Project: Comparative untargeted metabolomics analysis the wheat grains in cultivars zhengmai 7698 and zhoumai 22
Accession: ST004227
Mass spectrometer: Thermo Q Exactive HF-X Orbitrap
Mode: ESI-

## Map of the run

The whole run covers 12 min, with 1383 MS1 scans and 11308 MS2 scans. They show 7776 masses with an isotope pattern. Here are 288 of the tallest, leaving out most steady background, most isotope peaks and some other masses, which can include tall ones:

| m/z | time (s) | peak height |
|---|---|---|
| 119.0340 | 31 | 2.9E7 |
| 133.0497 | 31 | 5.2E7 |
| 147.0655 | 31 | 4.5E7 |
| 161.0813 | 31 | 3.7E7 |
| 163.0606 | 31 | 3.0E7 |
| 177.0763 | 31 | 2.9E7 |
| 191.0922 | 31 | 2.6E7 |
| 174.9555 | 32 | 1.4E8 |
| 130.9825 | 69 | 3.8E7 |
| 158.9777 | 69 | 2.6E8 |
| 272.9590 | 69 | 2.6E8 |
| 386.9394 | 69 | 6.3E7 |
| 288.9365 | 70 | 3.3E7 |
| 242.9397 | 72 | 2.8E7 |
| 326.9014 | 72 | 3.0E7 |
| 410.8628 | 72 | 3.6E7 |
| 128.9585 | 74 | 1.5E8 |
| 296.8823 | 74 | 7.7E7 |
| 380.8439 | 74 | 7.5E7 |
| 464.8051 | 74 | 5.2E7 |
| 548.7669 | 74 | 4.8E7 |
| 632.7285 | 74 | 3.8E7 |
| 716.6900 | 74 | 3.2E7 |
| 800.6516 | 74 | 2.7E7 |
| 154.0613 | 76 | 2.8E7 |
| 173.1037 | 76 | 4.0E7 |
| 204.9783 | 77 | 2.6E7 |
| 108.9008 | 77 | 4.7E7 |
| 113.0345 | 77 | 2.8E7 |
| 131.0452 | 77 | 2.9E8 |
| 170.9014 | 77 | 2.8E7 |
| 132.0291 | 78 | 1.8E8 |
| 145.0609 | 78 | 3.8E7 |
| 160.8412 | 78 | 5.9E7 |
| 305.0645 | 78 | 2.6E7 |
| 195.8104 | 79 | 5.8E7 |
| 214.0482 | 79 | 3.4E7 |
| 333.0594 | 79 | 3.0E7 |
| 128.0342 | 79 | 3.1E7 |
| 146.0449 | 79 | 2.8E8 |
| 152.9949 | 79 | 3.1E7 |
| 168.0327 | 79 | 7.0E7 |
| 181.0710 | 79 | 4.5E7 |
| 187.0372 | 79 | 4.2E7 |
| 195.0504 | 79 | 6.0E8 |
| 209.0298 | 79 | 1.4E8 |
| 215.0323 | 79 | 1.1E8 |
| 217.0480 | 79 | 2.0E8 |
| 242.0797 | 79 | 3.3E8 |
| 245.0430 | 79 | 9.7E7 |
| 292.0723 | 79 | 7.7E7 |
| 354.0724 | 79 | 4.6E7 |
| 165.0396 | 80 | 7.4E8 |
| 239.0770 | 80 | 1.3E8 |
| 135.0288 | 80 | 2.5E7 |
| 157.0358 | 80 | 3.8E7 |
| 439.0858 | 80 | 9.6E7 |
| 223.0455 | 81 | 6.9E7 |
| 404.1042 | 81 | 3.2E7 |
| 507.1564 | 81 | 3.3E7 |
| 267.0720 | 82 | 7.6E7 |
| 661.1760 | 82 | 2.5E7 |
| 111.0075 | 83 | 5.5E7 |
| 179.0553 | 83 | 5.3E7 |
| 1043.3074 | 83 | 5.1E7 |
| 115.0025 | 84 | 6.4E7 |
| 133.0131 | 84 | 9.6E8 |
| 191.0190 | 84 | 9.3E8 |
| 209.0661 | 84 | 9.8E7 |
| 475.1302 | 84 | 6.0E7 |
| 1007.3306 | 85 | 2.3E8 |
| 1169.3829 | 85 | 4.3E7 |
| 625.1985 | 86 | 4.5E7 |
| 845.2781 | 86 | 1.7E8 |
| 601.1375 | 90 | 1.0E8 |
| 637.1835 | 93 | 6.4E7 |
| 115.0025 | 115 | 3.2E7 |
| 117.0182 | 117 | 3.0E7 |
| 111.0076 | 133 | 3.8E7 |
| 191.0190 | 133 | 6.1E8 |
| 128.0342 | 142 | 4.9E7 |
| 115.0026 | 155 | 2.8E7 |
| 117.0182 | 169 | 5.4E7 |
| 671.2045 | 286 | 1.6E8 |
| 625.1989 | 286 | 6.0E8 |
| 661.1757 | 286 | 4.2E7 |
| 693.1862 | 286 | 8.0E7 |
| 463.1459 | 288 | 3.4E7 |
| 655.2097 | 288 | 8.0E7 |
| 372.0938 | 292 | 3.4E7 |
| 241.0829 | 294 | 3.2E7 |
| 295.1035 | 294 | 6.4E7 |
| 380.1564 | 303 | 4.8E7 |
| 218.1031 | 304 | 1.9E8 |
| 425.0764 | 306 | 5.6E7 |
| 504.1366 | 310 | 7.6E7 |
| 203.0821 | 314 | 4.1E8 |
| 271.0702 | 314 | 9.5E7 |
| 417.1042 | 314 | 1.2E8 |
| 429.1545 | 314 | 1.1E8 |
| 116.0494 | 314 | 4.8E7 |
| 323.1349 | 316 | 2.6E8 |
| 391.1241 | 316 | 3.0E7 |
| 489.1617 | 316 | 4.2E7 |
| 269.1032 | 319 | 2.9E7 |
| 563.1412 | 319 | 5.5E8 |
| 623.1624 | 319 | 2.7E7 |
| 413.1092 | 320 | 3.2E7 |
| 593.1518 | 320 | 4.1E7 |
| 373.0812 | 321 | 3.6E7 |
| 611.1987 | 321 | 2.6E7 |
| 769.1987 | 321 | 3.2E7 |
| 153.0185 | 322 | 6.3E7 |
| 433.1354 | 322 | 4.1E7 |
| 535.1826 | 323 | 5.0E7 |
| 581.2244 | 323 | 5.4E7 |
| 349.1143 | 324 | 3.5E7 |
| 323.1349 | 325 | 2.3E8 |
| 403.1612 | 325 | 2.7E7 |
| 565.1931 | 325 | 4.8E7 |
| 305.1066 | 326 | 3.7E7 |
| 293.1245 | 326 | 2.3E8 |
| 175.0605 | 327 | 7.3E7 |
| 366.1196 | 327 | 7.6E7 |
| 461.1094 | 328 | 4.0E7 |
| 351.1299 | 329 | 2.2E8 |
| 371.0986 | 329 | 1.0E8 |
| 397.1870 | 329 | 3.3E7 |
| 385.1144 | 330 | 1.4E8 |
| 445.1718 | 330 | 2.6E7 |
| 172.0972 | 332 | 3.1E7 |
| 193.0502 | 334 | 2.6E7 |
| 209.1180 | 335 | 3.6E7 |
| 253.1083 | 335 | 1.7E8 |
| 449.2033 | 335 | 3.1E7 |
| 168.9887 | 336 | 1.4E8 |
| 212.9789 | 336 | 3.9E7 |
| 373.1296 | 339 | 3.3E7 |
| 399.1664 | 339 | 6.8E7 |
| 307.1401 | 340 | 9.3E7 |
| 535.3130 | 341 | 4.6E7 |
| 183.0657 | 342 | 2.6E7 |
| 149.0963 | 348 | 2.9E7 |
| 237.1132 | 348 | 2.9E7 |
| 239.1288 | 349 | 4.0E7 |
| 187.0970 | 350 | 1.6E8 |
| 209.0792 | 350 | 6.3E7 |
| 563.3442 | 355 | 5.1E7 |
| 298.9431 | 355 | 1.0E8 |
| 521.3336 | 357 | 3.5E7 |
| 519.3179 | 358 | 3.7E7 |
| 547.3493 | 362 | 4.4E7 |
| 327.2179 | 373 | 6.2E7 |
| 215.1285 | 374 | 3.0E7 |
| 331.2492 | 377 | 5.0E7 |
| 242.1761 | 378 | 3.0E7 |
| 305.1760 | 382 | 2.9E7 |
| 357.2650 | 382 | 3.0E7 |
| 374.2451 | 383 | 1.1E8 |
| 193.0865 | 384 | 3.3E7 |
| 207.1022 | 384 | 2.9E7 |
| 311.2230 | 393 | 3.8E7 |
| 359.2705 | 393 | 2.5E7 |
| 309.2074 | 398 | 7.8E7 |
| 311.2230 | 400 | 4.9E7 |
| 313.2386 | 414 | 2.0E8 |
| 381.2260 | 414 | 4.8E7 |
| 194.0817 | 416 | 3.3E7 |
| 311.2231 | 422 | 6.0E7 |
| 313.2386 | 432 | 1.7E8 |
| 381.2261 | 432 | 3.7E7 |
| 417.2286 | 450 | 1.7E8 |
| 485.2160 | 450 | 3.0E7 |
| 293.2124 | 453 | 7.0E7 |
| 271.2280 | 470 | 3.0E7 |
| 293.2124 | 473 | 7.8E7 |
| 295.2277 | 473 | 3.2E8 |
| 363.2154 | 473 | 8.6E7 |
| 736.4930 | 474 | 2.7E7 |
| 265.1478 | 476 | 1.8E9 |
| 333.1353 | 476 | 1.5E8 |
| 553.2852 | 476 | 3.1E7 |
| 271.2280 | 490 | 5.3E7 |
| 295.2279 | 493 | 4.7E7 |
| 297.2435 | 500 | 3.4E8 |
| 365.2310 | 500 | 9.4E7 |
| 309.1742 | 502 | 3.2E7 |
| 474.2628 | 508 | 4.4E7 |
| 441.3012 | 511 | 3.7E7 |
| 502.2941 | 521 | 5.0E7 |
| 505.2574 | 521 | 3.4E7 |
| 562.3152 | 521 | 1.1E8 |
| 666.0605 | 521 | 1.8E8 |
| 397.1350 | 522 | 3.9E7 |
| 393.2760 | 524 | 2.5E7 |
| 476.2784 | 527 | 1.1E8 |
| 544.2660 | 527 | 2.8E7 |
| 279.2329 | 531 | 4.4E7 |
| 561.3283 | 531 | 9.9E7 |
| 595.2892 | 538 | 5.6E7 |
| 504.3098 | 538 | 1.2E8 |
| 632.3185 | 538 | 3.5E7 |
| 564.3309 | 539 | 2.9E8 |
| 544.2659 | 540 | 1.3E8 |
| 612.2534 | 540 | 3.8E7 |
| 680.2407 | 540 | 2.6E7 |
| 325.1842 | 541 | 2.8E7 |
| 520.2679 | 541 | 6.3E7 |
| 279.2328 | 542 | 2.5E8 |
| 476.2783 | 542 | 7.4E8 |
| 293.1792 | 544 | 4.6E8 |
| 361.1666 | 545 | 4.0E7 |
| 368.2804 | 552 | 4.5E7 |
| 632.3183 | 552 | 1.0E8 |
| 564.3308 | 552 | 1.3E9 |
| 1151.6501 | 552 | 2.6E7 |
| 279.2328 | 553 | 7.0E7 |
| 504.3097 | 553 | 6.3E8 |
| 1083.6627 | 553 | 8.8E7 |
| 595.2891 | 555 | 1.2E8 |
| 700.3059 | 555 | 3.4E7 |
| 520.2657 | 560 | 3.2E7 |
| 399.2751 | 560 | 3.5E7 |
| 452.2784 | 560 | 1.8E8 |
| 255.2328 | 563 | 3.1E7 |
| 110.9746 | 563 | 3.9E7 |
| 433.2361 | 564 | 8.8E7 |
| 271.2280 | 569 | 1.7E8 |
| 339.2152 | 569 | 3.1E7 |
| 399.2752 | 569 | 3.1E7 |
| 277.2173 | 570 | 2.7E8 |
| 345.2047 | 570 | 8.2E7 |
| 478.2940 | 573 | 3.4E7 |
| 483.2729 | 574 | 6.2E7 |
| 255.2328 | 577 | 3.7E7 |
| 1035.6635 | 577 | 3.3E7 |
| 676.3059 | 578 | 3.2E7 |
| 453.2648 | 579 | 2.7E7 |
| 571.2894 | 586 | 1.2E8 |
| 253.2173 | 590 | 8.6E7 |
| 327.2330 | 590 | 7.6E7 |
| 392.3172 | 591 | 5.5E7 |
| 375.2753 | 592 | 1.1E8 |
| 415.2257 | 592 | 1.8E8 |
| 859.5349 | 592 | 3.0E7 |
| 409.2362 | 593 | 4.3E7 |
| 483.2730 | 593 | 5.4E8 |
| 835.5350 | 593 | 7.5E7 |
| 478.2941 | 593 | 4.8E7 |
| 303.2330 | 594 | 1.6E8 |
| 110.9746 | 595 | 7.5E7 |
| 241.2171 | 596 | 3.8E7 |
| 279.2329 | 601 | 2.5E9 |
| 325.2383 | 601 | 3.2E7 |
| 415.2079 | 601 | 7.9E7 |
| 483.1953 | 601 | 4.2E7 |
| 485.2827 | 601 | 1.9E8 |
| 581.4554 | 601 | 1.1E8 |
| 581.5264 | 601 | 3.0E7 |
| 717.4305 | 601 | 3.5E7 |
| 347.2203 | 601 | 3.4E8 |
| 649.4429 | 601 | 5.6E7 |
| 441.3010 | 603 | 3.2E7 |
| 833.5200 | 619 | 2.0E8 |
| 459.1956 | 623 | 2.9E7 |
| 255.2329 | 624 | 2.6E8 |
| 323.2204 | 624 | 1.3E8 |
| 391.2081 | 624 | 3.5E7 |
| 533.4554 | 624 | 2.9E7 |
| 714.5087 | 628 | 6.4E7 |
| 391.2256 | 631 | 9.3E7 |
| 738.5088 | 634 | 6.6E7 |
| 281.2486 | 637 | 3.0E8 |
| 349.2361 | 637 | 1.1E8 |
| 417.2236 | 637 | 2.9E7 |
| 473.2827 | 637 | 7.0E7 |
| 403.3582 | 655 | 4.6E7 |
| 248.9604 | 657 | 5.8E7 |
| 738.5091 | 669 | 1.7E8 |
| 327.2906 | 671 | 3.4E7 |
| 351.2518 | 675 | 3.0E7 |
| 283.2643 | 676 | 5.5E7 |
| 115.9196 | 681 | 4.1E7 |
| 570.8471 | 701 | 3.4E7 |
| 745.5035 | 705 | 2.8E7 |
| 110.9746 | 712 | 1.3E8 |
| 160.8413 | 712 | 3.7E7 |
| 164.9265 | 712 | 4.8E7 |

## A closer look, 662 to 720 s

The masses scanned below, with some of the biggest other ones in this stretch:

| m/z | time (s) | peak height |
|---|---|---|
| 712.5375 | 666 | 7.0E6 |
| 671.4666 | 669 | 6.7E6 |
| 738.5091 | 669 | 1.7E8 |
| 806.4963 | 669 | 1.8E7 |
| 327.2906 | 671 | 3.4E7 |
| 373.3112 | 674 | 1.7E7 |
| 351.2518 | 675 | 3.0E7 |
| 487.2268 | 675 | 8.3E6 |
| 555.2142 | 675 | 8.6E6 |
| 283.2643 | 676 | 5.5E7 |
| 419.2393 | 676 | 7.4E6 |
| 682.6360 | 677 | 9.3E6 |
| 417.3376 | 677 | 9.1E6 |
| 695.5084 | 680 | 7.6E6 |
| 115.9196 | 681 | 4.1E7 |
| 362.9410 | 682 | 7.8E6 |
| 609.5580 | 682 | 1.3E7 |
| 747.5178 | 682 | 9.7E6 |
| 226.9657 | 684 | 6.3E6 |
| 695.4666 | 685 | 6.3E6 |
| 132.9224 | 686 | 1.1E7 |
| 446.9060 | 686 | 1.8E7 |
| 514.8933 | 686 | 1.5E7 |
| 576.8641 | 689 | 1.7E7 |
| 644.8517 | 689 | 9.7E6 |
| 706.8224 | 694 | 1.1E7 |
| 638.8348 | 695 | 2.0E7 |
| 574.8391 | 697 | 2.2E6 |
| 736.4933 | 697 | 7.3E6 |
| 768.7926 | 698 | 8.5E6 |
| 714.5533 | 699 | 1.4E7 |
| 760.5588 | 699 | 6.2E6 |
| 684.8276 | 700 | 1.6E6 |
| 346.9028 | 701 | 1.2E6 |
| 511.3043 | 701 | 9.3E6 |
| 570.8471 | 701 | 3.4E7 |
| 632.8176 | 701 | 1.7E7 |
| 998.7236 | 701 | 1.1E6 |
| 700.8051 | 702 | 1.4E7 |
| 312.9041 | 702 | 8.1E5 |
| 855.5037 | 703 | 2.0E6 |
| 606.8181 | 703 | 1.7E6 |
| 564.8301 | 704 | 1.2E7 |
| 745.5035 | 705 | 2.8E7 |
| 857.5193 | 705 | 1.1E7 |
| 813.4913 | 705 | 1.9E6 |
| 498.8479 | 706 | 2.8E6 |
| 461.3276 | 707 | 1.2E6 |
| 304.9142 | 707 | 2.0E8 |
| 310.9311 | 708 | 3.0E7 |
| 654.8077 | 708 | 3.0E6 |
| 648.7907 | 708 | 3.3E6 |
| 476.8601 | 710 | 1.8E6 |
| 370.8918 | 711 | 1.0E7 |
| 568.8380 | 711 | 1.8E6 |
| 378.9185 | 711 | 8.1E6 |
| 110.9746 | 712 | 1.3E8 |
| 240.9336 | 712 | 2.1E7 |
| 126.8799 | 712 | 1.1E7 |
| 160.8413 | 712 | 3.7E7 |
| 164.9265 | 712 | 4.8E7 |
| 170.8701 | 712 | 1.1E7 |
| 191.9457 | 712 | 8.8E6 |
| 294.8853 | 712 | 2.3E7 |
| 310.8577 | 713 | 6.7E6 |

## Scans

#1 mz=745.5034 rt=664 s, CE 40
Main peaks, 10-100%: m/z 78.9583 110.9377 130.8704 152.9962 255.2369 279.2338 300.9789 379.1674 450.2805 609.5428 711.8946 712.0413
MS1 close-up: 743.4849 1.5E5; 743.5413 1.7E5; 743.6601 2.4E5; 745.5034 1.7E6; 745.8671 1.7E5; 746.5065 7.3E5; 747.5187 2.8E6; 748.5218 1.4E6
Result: Composition C40H74O10P-; not identified further. Much of the strong signal is not assigned to this ion.

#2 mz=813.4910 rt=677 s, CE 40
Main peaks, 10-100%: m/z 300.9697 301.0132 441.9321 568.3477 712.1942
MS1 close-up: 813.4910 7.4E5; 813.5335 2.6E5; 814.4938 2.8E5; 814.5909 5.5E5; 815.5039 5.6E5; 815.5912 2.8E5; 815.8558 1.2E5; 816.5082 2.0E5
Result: Tentative composition C43H74O12P-. This ion alone may not settle the call. Much of the strong signal is not assigned to this ion.

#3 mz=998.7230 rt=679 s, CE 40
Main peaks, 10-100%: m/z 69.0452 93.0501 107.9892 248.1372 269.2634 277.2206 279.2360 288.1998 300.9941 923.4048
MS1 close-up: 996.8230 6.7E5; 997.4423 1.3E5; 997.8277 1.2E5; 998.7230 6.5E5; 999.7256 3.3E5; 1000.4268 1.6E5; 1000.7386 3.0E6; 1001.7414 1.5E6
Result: Tentative composition C57H102NNaO9P-. This ion alone may not settle the call.

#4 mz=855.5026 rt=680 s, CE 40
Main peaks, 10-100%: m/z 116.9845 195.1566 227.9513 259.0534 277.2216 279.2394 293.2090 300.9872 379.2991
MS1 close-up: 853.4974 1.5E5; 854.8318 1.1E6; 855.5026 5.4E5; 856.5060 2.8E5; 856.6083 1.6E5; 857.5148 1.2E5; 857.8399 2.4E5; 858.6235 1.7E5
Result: Tentative composition C45H76O13P-. This scan alone may not settle the call. Much of the strong signal is not assigned to this ion. The spectrum may be mixed.

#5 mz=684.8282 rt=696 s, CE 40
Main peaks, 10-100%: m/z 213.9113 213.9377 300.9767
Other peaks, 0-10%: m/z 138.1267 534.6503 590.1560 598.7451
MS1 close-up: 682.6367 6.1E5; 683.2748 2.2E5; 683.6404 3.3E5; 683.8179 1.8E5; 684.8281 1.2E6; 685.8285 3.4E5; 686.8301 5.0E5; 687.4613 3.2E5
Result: Reads as inorganic or metal-containing ion.

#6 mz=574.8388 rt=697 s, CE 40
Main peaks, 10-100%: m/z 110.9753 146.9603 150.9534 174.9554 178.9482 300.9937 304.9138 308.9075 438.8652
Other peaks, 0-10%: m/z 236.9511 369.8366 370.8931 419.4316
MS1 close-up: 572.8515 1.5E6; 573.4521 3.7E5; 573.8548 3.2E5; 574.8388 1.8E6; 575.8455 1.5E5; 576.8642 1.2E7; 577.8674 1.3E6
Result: Reads as inorganic or metal-containing ion.

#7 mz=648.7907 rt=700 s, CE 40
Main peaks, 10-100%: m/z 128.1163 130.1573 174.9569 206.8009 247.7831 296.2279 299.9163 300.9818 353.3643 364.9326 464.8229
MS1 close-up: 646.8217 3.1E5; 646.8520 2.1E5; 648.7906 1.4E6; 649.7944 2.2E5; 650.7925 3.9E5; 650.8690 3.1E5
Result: Reads as inorganic or metal-containing ion.

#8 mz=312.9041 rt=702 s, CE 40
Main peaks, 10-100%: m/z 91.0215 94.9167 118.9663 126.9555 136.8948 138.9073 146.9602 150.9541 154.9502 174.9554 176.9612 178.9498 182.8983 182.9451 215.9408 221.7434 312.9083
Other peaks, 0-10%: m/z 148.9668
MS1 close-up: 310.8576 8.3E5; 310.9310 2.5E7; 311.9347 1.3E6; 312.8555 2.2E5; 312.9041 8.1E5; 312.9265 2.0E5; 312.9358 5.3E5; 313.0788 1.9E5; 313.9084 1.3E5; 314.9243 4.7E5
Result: Reads as inorganic or metal-containing ion. The spectrum may be mixed.

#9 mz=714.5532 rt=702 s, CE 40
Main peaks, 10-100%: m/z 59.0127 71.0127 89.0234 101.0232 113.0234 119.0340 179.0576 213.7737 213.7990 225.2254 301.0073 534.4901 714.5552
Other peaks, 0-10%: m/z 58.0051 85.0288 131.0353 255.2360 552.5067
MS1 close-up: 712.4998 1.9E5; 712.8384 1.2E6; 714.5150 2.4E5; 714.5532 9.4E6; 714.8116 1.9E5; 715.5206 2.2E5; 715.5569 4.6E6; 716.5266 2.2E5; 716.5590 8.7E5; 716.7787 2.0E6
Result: Ion C40H76NO9-, likely [M-H]- of C40H77NO9; structure open.
Peak assignments:
  59.0127 C2H3O2-
  71.0127 C3H3O2-
  85.0288 C4H5O2-
  89.0234 C3H5O3-
  101.0232 C4H5O3-
  113.0234 C5H5O3-
  119.0340 C4H7O4-
  179.0576 C9H9NO3-•
  714.5552 C40H76NO9- (precursor)

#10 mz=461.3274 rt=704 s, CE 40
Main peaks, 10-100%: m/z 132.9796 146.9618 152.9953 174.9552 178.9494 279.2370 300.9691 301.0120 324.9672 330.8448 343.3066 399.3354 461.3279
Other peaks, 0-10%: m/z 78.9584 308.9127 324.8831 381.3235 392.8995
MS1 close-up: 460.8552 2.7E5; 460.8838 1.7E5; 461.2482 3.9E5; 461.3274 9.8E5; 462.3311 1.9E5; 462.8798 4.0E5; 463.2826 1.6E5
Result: Unassigned.

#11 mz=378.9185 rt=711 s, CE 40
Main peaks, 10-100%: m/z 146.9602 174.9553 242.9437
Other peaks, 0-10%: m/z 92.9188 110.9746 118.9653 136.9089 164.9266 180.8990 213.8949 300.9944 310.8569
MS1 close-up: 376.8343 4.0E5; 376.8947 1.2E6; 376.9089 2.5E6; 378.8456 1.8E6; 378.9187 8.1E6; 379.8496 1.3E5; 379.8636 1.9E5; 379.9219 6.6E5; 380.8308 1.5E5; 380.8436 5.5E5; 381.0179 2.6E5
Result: Reads as inorganic or metal-containing ion.

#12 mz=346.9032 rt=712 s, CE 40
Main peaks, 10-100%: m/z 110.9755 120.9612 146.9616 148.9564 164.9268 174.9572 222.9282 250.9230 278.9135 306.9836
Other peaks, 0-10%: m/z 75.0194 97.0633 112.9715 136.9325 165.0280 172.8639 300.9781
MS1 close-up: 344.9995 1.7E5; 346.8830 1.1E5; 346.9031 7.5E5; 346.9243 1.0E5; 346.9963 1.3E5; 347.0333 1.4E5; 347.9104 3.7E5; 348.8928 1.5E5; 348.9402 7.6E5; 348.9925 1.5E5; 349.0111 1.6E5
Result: Reads as inorganic or metal-containing ion.

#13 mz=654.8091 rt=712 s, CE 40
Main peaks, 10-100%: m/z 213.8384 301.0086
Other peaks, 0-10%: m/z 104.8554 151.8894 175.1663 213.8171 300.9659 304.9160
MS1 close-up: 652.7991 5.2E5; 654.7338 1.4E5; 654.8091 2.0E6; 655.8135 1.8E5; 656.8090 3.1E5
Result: Reads as inorganic or metal-containing ion.

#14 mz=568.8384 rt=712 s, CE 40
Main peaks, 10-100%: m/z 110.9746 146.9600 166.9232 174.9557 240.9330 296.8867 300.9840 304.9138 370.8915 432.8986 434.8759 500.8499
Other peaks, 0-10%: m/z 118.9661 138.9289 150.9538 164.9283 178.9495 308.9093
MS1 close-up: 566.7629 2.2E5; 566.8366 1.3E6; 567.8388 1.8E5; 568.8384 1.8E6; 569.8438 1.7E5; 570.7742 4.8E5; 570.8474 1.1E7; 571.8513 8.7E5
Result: Reads as inorganic or metal-containing ion.

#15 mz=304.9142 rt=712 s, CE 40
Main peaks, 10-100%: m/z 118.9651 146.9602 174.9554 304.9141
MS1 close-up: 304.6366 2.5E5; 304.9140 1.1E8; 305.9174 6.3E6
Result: Reads as inorganic or metal-containing ion.

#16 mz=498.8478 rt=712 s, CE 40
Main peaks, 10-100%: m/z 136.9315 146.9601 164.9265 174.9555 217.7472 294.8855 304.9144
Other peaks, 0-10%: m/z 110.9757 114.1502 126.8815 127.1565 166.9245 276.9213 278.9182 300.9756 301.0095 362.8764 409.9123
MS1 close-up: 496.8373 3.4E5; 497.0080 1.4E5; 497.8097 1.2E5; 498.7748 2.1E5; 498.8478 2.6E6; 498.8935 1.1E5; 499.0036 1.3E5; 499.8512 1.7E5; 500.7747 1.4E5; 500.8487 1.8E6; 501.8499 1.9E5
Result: Reads as inorganic or metal-containing ion.

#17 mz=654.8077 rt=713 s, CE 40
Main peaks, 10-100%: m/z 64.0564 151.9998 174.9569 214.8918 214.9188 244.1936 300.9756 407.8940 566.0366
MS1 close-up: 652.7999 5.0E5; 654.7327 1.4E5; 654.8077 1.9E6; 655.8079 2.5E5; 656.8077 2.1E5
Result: Reads as inorganic or metal-containing ion.

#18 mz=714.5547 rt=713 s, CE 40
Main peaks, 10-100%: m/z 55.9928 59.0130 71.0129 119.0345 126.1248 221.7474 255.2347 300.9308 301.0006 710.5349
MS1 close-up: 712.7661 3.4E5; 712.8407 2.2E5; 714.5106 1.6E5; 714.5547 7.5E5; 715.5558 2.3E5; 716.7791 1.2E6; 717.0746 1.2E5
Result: Composition C40H76NO9-; not identified further. This scan alone may not settle the call.

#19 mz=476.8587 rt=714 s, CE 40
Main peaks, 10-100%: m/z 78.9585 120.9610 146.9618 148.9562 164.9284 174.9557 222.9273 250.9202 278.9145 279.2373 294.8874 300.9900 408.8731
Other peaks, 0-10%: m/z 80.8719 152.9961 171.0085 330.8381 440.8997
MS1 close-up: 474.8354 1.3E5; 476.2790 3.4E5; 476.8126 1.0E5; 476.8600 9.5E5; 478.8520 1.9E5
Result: Reads as inorganic or metal-containing ion.

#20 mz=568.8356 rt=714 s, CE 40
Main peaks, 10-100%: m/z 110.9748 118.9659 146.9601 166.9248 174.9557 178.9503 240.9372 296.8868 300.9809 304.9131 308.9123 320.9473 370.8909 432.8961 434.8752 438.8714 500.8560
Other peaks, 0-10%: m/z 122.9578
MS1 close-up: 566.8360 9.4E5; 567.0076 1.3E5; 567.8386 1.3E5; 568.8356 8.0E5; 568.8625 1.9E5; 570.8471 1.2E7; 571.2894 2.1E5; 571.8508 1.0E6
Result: Reads as inorganic or metal-containing ion.

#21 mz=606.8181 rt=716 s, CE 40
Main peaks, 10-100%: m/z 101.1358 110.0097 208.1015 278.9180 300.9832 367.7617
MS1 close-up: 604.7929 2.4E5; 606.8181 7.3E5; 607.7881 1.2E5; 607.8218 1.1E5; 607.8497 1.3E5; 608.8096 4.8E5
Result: Reads as inorganic or metal-containing ion.

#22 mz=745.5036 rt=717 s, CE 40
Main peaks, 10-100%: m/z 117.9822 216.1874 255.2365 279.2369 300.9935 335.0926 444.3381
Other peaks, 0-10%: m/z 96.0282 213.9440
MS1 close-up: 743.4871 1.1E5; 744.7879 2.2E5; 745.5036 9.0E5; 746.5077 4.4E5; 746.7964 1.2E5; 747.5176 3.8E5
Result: Ion C40H74O10P-, likely [M-H]- of C40H75O10P; structure open. Class: Glycerophospholipids. This scan alone may not settle the call.
Peak assignments:
  216.1874 C16H24-•

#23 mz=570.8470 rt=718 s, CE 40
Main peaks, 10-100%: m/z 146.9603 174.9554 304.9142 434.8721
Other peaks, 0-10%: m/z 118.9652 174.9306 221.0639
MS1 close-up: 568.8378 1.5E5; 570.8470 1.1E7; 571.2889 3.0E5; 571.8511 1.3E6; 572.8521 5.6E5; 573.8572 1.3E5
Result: Reads as inorganic or metal-containing ion.

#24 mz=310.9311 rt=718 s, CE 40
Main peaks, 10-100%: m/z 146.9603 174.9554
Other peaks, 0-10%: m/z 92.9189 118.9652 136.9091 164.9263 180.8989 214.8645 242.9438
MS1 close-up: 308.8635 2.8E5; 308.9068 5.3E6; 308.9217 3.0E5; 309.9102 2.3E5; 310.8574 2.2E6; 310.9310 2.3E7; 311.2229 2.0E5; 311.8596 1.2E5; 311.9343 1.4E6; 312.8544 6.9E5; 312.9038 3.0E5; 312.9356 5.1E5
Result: Reads as inorganic or metal-containing ion.

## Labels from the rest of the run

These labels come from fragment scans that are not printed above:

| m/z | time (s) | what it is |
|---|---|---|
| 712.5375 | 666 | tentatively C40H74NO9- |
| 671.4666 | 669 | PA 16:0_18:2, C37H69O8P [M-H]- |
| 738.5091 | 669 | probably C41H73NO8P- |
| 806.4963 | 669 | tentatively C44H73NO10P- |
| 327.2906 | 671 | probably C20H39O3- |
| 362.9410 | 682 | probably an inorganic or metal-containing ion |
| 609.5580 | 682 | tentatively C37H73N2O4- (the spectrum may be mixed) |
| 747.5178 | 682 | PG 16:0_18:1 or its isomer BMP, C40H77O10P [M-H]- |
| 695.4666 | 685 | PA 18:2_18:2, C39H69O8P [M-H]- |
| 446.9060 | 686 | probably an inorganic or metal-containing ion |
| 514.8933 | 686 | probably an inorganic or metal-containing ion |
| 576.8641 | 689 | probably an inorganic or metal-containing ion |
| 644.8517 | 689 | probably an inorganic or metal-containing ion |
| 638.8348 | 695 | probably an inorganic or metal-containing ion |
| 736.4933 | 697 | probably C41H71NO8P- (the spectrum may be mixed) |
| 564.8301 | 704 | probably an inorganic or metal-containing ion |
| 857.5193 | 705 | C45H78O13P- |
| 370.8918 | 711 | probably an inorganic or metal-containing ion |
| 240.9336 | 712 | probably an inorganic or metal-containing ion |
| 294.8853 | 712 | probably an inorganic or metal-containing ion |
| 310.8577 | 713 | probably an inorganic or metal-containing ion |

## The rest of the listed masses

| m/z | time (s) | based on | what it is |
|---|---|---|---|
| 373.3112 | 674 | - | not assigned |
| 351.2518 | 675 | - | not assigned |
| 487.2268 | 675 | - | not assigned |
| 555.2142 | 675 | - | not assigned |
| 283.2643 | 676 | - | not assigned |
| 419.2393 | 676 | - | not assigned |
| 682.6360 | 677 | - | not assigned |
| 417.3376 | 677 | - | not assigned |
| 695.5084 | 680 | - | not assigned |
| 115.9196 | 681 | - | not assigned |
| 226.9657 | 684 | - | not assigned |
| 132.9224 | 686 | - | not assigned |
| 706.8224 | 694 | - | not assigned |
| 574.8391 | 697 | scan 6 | probably an inorganic or metal-containing ion |
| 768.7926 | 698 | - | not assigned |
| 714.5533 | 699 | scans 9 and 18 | probably C40H77NO9 [M-H]- |
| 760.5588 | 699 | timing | probably [M+HCOO]- of the molecule that gives 714.5533 (C40H77NO9) |
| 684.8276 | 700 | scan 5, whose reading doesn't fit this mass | not assigned |
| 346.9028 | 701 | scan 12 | probably an inorganic or metal-containing ion |
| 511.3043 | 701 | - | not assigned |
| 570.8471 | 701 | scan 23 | probably an inorganic or metal-containing ion |
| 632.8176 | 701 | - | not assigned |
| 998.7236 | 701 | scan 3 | tentatively C57H102NNaO9P- |
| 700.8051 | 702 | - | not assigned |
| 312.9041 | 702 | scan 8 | probably an inorganic or metal-containing ion |
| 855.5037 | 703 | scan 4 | tentatively C45H76O13P- (the spectrum may be mixed) |
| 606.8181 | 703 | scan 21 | probably an inorganic or metal-containing ion |
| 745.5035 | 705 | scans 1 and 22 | probably C40H75O10P [M-H]- |
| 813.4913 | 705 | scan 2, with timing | tentatively C43H74O12P- (the spectrum may be mixed), though it may just be [M-H+HCOONa]- of the molecule that gives 745.5035 (C40H75O10P) |
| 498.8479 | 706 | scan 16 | probably an inorganic or metal-containing ion |
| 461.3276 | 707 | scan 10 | not assigned |
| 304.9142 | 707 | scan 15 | probably an inorganic or metal-containing ion |
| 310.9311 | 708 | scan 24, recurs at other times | probably an inorganic or metal-containing ion (perhaps background, or a peak's tail) |
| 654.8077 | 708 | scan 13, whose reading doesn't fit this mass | not assigned |
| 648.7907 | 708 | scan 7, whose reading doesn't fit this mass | not assigned |
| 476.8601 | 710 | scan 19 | probably an inorganic or metal-containing ion |
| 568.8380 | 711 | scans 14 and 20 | probably an inorganic or metal-containing ion |
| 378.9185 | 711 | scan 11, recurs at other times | probably an inorganic or metal-containing ion (perhaps background, or a peak's tail) |
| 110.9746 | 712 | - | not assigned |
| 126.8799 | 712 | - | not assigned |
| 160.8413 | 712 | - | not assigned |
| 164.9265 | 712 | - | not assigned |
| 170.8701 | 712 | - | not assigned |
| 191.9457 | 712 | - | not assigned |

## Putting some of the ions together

- At 699 s, 2 masses probably come from one molecule, C40H77NO9: 714.5533 [M-H]- and 760.5588 [M+HCOO]-.